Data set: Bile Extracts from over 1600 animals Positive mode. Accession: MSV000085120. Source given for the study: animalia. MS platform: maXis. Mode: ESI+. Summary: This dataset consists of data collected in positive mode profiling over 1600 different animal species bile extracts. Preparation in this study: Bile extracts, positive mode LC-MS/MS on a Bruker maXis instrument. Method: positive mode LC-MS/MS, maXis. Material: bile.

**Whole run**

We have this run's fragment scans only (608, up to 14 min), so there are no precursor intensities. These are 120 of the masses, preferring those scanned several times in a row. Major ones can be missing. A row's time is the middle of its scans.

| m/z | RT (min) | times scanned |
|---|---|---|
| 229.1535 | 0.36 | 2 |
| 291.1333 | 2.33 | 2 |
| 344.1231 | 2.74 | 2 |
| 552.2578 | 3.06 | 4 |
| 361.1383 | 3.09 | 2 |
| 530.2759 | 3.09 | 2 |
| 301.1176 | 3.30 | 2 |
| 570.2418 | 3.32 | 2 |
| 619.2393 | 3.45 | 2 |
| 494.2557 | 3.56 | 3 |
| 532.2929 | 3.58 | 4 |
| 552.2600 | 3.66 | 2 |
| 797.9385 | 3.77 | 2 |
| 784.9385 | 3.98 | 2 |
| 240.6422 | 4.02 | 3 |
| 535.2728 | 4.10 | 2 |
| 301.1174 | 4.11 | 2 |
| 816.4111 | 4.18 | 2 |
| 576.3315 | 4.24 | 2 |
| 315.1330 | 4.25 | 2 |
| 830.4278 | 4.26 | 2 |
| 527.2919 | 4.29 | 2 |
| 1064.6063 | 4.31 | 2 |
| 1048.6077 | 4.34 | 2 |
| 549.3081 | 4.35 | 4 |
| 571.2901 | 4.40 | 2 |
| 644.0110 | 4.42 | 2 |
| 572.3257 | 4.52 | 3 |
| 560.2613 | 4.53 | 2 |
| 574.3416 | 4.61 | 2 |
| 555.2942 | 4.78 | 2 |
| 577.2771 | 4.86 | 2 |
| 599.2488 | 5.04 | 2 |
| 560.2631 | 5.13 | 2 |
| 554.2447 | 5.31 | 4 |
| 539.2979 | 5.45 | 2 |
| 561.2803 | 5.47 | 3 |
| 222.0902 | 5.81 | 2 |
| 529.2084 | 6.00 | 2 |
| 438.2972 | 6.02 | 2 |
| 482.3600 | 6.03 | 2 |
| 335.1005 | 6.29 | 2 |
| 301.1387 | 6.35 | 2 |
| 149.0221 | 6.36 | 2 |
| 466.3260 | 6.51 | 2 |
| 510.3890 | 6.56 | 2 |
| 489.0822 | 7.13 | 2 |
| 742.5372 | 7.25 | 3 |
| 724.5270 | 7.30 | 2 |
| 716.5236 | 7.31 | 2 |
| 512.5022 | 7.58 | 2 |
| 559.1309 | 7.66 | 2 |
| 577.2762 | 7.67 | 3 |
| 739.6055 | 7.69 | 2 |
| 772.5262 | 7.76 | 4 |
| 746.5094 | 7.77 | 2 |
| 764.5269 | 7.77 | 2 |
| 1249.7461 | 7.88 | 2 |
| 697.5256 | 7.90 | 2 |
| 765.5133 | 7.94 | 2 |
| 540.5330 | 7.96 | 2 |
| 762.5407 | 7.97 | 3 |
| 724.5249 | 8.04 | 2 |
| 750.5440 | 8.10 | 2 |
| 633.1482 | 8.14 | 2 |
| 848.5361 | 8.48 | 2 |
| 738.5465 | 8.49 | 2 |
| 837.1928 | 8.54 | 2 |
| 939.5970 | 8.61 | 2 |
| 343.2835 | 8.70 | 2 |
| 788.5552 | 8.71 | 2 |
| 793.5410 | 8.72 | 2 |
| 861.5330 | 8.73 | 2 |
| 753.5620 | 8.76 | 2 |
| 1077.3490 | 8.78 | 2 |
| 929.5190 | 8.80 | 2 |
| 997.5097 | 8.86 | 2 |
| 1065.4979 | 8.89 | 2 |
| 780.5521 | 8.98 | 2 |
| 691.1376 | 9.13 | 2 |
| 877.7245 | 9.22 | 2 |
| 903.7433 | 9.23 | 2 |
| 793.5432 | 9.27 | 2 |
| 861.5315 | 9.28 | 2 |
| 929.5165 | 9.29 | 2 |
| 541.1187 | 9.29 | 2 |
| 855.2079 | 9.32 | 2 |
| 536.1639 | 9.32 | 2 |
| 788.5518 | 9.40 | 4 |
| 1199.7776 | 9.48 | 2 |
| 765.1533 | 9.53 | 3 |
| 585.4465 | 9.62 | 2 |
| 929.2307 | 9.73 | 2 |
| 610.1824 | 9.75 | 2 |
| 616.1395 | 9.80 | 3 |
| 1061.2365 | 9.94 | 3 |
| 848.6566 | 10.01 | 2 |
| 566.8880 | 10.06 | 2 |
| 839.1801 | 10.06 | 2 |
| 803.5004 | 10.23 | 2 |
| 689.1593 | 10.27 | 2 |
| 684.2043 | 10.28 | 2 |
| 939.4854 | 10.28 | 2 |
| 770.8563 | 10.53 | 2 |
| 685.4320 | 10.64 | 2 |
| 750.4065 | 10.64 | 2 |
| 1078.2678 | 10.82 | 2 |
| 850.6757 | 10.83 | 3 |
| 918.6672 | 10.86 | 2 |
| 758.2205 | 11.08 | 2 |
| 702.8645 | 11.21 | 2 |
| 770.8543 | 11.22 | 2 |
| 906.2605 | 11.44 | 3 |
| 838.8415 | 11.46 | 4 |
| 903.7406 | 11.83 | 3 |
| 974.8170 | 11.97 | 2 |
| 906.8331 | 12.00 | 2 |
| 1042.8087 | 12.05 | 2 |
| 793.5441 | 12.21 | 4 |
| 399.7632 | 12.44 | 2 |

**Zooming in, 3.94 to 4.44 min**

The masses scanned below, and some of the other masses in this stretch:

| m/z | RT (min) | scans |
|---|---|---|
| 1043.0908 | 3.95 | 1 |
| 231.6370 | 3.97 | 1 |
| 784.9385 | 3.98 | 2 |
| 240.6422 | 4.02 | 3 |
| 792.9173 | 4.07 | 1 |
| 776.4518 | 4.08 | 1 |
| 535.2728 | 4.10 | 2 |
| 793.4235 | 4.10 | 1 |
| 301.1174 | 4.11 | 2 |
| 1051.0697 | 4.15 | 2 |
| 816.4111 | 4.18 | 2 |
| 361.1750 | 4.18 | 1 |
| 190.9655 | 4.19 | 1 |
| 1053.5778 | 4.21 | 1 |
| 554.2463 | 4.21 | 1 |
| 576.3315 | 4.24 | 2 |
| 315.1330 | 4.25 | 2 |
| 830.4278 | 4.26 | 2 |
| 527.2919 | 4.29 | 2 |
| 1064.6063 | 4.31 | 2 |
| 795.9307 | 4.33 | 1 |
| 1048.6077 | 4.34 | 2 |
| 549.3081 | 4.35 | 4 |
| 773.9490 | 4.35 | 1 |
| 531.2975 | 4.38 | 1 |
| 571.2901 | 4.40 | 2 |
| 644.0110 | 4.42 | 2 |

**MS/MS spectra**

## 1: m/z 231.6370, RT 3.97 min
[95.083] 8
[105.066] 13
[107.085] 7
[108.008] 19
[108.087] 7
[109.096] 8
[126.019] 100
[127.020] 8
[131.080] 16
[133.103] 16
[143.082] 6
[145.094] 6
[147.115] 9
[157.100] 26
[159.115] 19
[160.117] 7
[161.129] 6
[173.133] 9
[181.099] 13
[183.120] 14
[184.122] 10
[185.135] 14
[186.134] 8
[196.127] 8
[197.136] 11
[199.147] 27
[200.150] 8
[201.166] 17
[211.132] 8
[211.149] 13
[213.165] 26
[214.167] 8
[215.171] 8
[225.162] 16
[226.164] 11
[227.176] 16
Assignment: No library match. Formula: undetermined.

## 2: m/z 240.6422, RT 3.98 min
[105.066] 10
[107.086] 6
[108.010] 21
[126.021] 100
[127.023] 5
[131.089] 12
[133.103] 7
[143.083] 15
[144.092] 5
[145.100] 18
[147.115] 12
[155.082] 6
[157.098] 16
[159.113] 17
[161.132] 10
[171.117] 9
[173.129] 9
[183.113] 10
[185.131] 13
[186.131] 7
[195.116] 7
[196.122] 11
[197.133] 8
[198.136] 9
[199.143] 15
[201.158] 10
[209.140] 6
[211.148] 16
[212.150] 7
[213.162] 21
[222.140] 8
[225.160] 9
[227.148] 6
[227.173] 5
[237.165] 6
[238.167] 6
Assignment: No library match. Formula: undetermined.

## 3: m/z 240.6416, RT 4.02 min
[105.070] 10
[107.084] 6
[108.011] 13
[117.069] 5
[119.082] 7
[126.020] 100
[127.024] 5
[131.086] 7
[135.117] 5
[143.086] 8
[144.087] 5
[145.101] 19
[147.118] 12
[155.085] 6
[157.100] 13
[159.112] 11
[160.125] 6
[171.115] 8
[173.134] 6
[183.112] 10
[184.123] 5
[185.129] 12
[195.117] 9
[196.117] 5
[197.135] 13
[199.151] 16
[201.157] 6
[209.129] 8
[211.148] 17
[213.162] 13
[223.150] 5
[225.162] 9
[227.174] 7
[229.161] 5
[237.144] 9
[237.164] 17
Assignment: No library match. Formula: undetermined.

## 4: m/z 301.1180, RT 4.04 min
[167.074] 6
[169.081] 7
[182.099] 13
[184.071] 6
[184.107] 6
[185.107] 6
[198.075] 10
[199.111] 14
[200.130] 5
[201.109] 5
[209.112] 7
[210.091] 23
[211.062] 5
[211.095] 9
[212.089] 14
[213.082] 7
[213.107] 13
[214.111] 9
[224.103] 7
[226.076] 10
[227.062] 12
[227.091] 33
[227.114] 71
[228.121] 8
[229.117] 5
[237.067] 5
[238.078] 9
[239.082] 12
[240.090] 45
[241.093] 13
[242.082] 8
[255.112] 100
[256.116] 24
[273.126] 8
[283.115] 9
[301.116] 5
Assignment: Ion formula C16H17N2O4+; adduct and structure open. A better scan would help confirm this.

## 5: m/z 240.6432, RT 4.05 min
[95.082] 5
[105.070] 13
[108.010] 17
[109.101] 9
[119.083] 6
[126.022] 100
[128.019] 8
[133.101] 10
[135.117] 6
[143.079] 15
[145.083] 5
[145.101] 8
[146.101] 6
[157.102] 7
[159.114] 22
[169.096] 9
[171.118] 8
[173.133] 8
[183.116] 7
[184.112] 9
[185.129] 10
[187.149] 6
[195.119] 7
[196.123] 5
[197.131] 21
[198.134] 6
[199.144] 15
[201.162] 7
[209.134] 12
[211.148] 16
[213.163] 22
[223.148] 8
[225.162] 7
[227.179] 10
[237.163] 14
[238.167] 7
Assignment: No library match. Formula: undetermined.

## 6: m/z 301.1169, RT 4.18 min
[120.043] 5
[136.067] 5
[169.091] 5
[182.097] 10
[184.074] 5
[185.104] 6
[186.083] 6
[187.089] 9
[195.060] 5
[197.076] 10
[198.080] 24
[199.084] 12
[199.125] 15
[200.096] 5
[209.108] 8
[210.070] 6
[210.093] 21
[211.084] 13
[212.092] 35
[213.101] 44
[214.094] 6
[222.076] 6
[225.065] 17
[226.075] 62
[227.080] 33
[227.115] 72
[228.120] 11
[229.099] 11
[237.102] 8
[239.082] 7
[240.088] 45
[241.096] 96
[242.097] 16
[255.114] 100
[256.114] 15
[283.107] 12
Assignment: Ion C16H17N2O4+, likely [M+H]+ of C16H16N2O4; structure open.

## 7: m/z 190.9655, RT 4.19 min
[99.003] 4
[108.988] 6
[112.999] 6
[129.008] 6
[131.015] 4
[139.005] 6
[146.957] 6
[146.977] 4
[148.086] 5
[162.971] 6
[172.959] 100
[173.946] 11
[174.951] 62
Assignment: Ion formula C7H5Cl2O2+; adduct and structure open. A better scan would help confirm this.

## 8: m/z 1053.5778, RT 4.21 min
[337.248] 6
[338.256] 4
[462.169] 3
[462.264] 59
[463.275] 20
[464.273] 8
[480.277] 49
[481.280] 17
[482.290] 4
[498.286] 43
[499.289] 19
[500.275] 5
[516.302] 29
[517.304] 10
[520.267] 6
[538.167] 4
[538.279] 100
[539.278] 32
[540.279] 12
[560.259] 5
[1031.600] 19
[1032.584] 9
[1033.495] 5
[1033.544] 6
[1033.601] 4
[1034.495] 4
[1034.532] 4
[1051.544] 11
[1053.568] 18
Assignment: Ion formula C52H90N2NaO14S2+; adduct and structure open. Confidence 1.00. Class: Steroids and steroid derivatives.

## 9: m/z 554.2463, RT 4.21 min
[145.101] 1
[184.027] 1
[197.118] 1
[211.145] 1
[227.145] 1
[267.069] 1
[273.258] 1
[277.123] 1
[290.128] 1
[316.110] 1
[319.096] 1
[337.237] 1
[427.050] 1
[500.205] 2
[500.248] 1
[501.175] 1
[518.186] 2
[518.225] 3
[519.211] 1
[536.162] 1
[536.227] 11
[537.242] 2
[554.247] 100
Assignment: Tentative composition C29H36N3O8+. A better scan would help confirm this.

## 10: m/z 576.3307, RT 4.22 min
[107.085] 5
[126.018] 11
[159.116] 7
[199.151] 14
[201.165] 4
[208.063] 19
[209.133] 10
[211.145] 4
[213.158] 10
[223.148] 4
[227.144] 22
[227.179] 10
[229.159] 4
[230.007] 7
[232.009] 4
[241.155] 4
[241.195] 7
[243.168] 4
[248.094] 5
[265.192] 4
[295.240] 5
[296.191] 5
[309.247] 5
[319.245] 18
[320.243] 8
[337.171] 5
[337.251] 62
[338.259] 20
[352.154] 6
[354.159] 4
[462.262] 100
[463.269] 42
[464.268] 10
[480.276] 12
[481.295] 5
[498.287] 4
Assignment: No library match. Formula: undetermined. Small ions: 159.116 C12H15+, 126.018 C5H4NO3+.

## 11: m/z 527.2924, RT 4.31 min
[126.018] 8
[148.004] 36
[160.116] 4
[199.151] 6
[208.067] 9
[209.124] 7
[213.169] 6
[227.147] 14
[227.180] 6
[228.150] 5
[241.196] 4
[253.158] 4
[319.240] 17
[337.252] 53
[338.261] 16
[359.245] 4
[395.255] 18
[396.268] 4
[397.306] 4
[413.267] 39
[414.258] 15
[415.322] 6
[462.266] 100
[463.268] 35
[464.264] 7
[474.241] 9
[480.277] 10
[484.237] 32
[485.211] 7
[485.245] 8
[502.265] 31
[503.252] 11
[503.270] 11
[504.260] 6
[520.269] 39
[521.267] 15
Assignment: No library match. Ranked ion formulas (unconfirmed): C30H43N2O4S+, score 0.26. Small ions: 126.018 C5H4NO3+.

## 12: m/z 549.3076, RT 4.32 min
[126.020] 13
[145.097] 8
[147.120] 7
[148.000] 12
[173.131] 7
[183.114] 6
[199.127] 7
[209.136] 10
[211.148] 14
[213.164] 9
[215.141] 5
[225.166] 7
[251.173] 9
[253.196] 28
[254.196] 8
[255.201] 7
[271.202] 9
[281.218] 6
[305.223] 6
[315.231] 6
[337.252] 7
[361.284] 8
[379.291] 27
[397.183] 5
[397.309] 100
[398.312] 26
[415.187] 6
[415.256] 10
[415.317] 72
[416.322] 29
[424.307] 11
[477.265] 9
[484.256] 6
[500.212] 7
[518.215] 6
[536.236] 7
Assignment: Ion C27H49O9S+, likely [M+H]+ of C27H48O9S; structure open.

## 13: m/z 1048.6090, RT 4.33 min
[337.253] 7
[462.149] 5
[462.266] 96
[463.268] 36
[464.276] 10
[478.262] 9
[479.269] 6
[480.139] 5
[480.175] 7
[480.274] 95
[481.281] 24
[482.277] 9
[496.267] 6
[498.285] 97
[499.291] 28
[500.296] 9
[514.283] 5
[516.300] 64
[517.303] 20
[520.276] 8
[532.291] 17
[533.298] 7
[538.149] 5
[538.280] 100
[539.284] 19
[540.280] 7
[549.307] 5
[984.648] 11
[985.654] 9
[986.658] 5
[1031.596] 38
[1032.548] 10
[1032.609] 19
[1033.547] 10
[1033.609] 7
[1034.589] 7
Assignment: Ion formula C52H94N3O14S2+; adduct and structure open. Another ion of the same compound would help confirm this. Confidence 0.98.
Peaks:
  337.253 C21H37OS+
  984.648 C52H94N3O12S+ (loss of O2S)

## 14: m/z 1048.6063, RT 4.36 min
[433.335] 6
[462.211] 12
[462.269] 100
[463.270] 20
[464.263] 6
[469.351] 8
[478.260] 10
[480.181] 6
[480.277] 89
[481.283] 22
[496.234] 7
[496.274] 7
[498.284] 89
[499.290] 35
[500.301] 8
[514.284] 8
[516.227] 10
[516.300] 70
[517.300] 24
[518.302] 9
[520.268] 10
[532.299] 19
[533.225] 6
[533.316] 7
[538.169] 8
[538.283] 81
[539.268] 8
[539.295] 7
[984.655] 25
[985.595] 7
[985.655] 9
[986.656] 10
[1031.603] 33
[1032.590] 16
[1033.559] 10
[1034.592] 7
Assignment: Tentative composition C52H94N3O14S2+. Another ion of the same compound would help confirm this. Confidence 0.89.
Peaks:
  984.655 C52H94N3O12S+ (loss of O2S)
  1031.603 C52H93N3O13S2+•
  1032.590 C52H92N2O14S2+•
  1034.592 C51H92N3O14S2+ (loss of CH2)

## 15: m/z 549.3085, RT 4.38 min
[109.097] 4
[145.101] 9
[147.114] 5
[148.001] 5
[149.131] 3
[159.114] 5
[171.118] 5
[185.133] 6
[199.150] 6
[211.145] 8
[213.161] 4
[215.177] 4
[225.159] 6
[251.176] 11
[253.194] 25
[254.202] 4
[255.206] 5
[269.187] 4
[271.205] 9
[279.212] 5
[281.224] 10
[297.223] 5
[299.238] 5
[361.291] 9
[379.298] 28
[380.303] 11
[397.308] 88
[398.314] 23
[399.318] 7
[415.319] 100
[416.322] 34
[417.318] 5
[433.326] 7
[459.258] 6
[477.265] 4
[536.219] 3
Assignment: Ion formula C27H49O9S+; adduct and structure open. A better scan would help confirm this. Some main peaks are unassigned, so the spectrum may be mixed.

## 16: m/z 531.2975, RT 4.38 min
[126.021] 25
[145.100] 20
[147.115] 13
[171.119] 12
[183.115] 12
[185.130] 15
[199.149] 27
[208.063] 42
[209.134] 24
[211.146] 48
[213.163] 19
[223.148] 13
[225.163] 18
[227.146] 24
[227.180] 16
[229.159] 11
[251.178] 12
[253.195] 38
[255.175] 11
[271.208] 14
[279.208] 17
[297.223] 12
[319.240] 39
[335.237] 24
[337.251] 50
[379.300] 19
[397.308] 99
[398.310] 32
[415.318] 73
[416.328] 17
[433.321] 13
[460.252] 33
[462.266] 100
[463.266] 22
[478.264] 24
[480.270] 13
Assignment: Ion formula C27H47O8S+; adduct and structure open. Confidence 0.99.
Peaks:
  145.100 C11H13+
  147.115 C11H15+
  171.119 C10H19S+
  183.115 C14H15+
  185.130 C14H17+
  199.149 C12H23S+
  209.134 C13H21S+
  211.146 C16H19+
  213.163 C16H21+
  223.148 C17H19+
  225.163 C17H21+
  227.146 C13H23OS+
  227.180 C17H23+
  229.159 C16H21O+
  251.178 C19H23+
  253.195 C19H25+
  271.208 C16H31OS+
  279.208 C21H27+
  297.223 C18H33OS+
  319.240 C24H31+
  337.251 C24H33O+
  379.300 C24H43OS+ (loss of C3H4O7)
  463.266 C26H39O7+
Ranked candidates:
  5beta-scymnol sulfate, CC(CCC(O)C(CO)COS(=O)(=O)O)C1CCC2C3C(O)CC4CC(O)CCC4(C)C3CC(O)C12C as [M+H-H2O]+ 7%
  CC(CCCC(CO)COS(=O)(=O)O)C1CCC2C3C(O)CC4CC(=O)CCC4(C)C3CC(O)C12C as [M+H]+ (in silico) 3%
  not listed 90%

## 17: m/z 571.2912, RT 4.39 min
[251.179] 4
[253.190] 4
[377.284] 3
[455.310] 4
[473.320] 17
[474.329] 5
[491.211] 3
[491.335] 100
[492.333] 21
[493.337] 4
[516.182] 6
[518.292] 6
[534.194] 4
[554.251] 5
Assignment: Elutes with scan 12, and together they fit one molecule, C27H48O9S, as [M+H]+ there and [M+Na]+ here. That would make the ion C27H48NaO9S+.
Peaks:
  473.320 C27H46NaO5+ (loss of H2O4S)
  491.335 C27H48NaO6+ (loss of SO3)
Ranked candidates for C27H48O9S [M+Na]+:
  5beta-scymnol sulfate, CC(CCC(O)C(CO)COS(=O)(=O)O)C1CCC2C3C(O)CC4CC(O)CCC4(C)C3CC(O)C12C 15%
  CC(CO)CCCC(C)C1C(O)C(OS(=O)(=O)O)C2C3CC(O)C4(O)CC(O)CCC4(C)C3CCC12C 3%
  not listed 82%

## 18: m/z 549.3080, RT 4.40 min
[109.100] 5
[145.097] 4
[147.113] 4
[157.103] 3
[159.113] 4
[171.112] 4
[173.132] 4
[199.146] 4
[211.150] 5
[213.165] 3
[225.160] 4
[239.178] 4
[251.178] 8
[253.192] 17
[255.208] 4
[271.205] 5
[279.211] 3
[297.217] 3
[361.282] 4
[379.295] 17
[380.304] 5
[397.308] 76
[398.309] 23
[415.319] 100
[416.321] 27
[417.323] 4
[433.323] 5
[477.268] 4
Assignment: Ion formula C27H49O9S+; adduct and structure open. A better scan would help confirm this. Some main peaks are unassigned, so the spectrum may be mixed.

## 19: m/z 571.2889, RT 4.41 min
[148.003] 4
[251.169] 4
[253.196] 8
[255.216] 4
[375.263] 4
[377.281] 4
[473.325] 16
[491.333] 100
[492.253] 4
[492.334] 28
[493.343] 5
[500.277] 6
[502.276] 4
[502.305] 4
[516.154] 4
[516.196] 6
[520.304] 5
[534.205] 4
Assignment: Comes out with scan 12, and the two masses fit one molecule, C27H48O9S, as [M+H]+ there and [M+Na]+ here. That would make the ion C27H48NaO9S+.
Peaks:
  491.333 C27H48NaO6+ (loss of SO3)
Ranked candidates for C27H48O9S [M+Na]+:
  5beta-scymnol sulfate, CC(CCC(O)C(CO)COS(=O)(=O)O)C1CCC2C3C(O)CC4CC(O)CCC4(C)C3CC(O)C12C 15%
  CC(CO)CCCC(C)C1C(O)C(OS(=O)(=O)O)C2C3CC(O)C4(O)CC(O)CCC4(C)C3CCC12C 3%
  not listed 82%

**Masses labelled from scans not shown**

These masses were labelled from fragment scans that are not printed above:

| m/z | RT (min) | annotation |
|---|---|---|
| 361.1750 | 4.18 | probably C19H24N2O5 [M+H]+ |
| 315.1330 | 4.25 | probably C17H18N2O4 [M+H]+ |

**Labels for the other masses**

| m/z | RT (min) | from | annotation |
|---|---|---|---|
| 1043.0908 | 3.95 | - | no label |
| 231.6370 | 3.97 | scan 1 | no label |
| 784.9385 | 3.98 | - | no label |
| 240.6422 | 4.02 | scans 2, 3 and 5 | no label |
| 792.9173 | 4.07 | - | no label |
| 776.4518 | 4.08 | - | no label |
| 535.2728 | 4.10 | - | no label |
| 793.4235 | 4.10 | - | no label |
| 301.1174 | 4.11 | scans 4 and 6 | probably C16H16N2O4 [M+H]+ |
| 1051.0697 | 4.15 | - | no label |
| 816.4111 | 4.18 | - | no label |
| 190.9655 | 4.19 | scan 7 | probably C7H5Cl2O2+ |
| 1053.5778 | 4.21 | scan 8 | C52H90N2NaO14S2+ |
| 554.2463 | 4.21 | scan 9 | tentatively C29H36N3O8+ |
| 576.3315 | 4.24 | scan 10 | no label |
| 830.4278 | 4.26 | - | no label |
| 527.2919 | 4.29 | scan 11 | no label |
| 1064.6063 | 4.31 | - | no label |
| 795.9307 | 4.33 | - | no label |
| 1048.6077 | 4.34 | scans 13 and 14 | probably C52H94N3O14S2+ |
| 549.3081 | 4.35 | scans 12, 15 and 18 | probably C27H48O9S [M+H]+ |
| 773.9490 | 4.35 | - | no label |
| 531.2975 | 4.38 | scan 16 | C27H47O8S+ |
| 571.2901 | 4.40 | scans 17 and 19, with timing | probably [M+Na]+ of the molecule that gives 549.3081 (C27H48O9S) |
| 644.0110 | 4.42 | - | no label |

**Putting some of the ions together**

- At 4.35 min, 2 masses probably come from one molecule, C27H48O9S: 549.3081 [M+H]+ and 571.2901 [M+Na]+.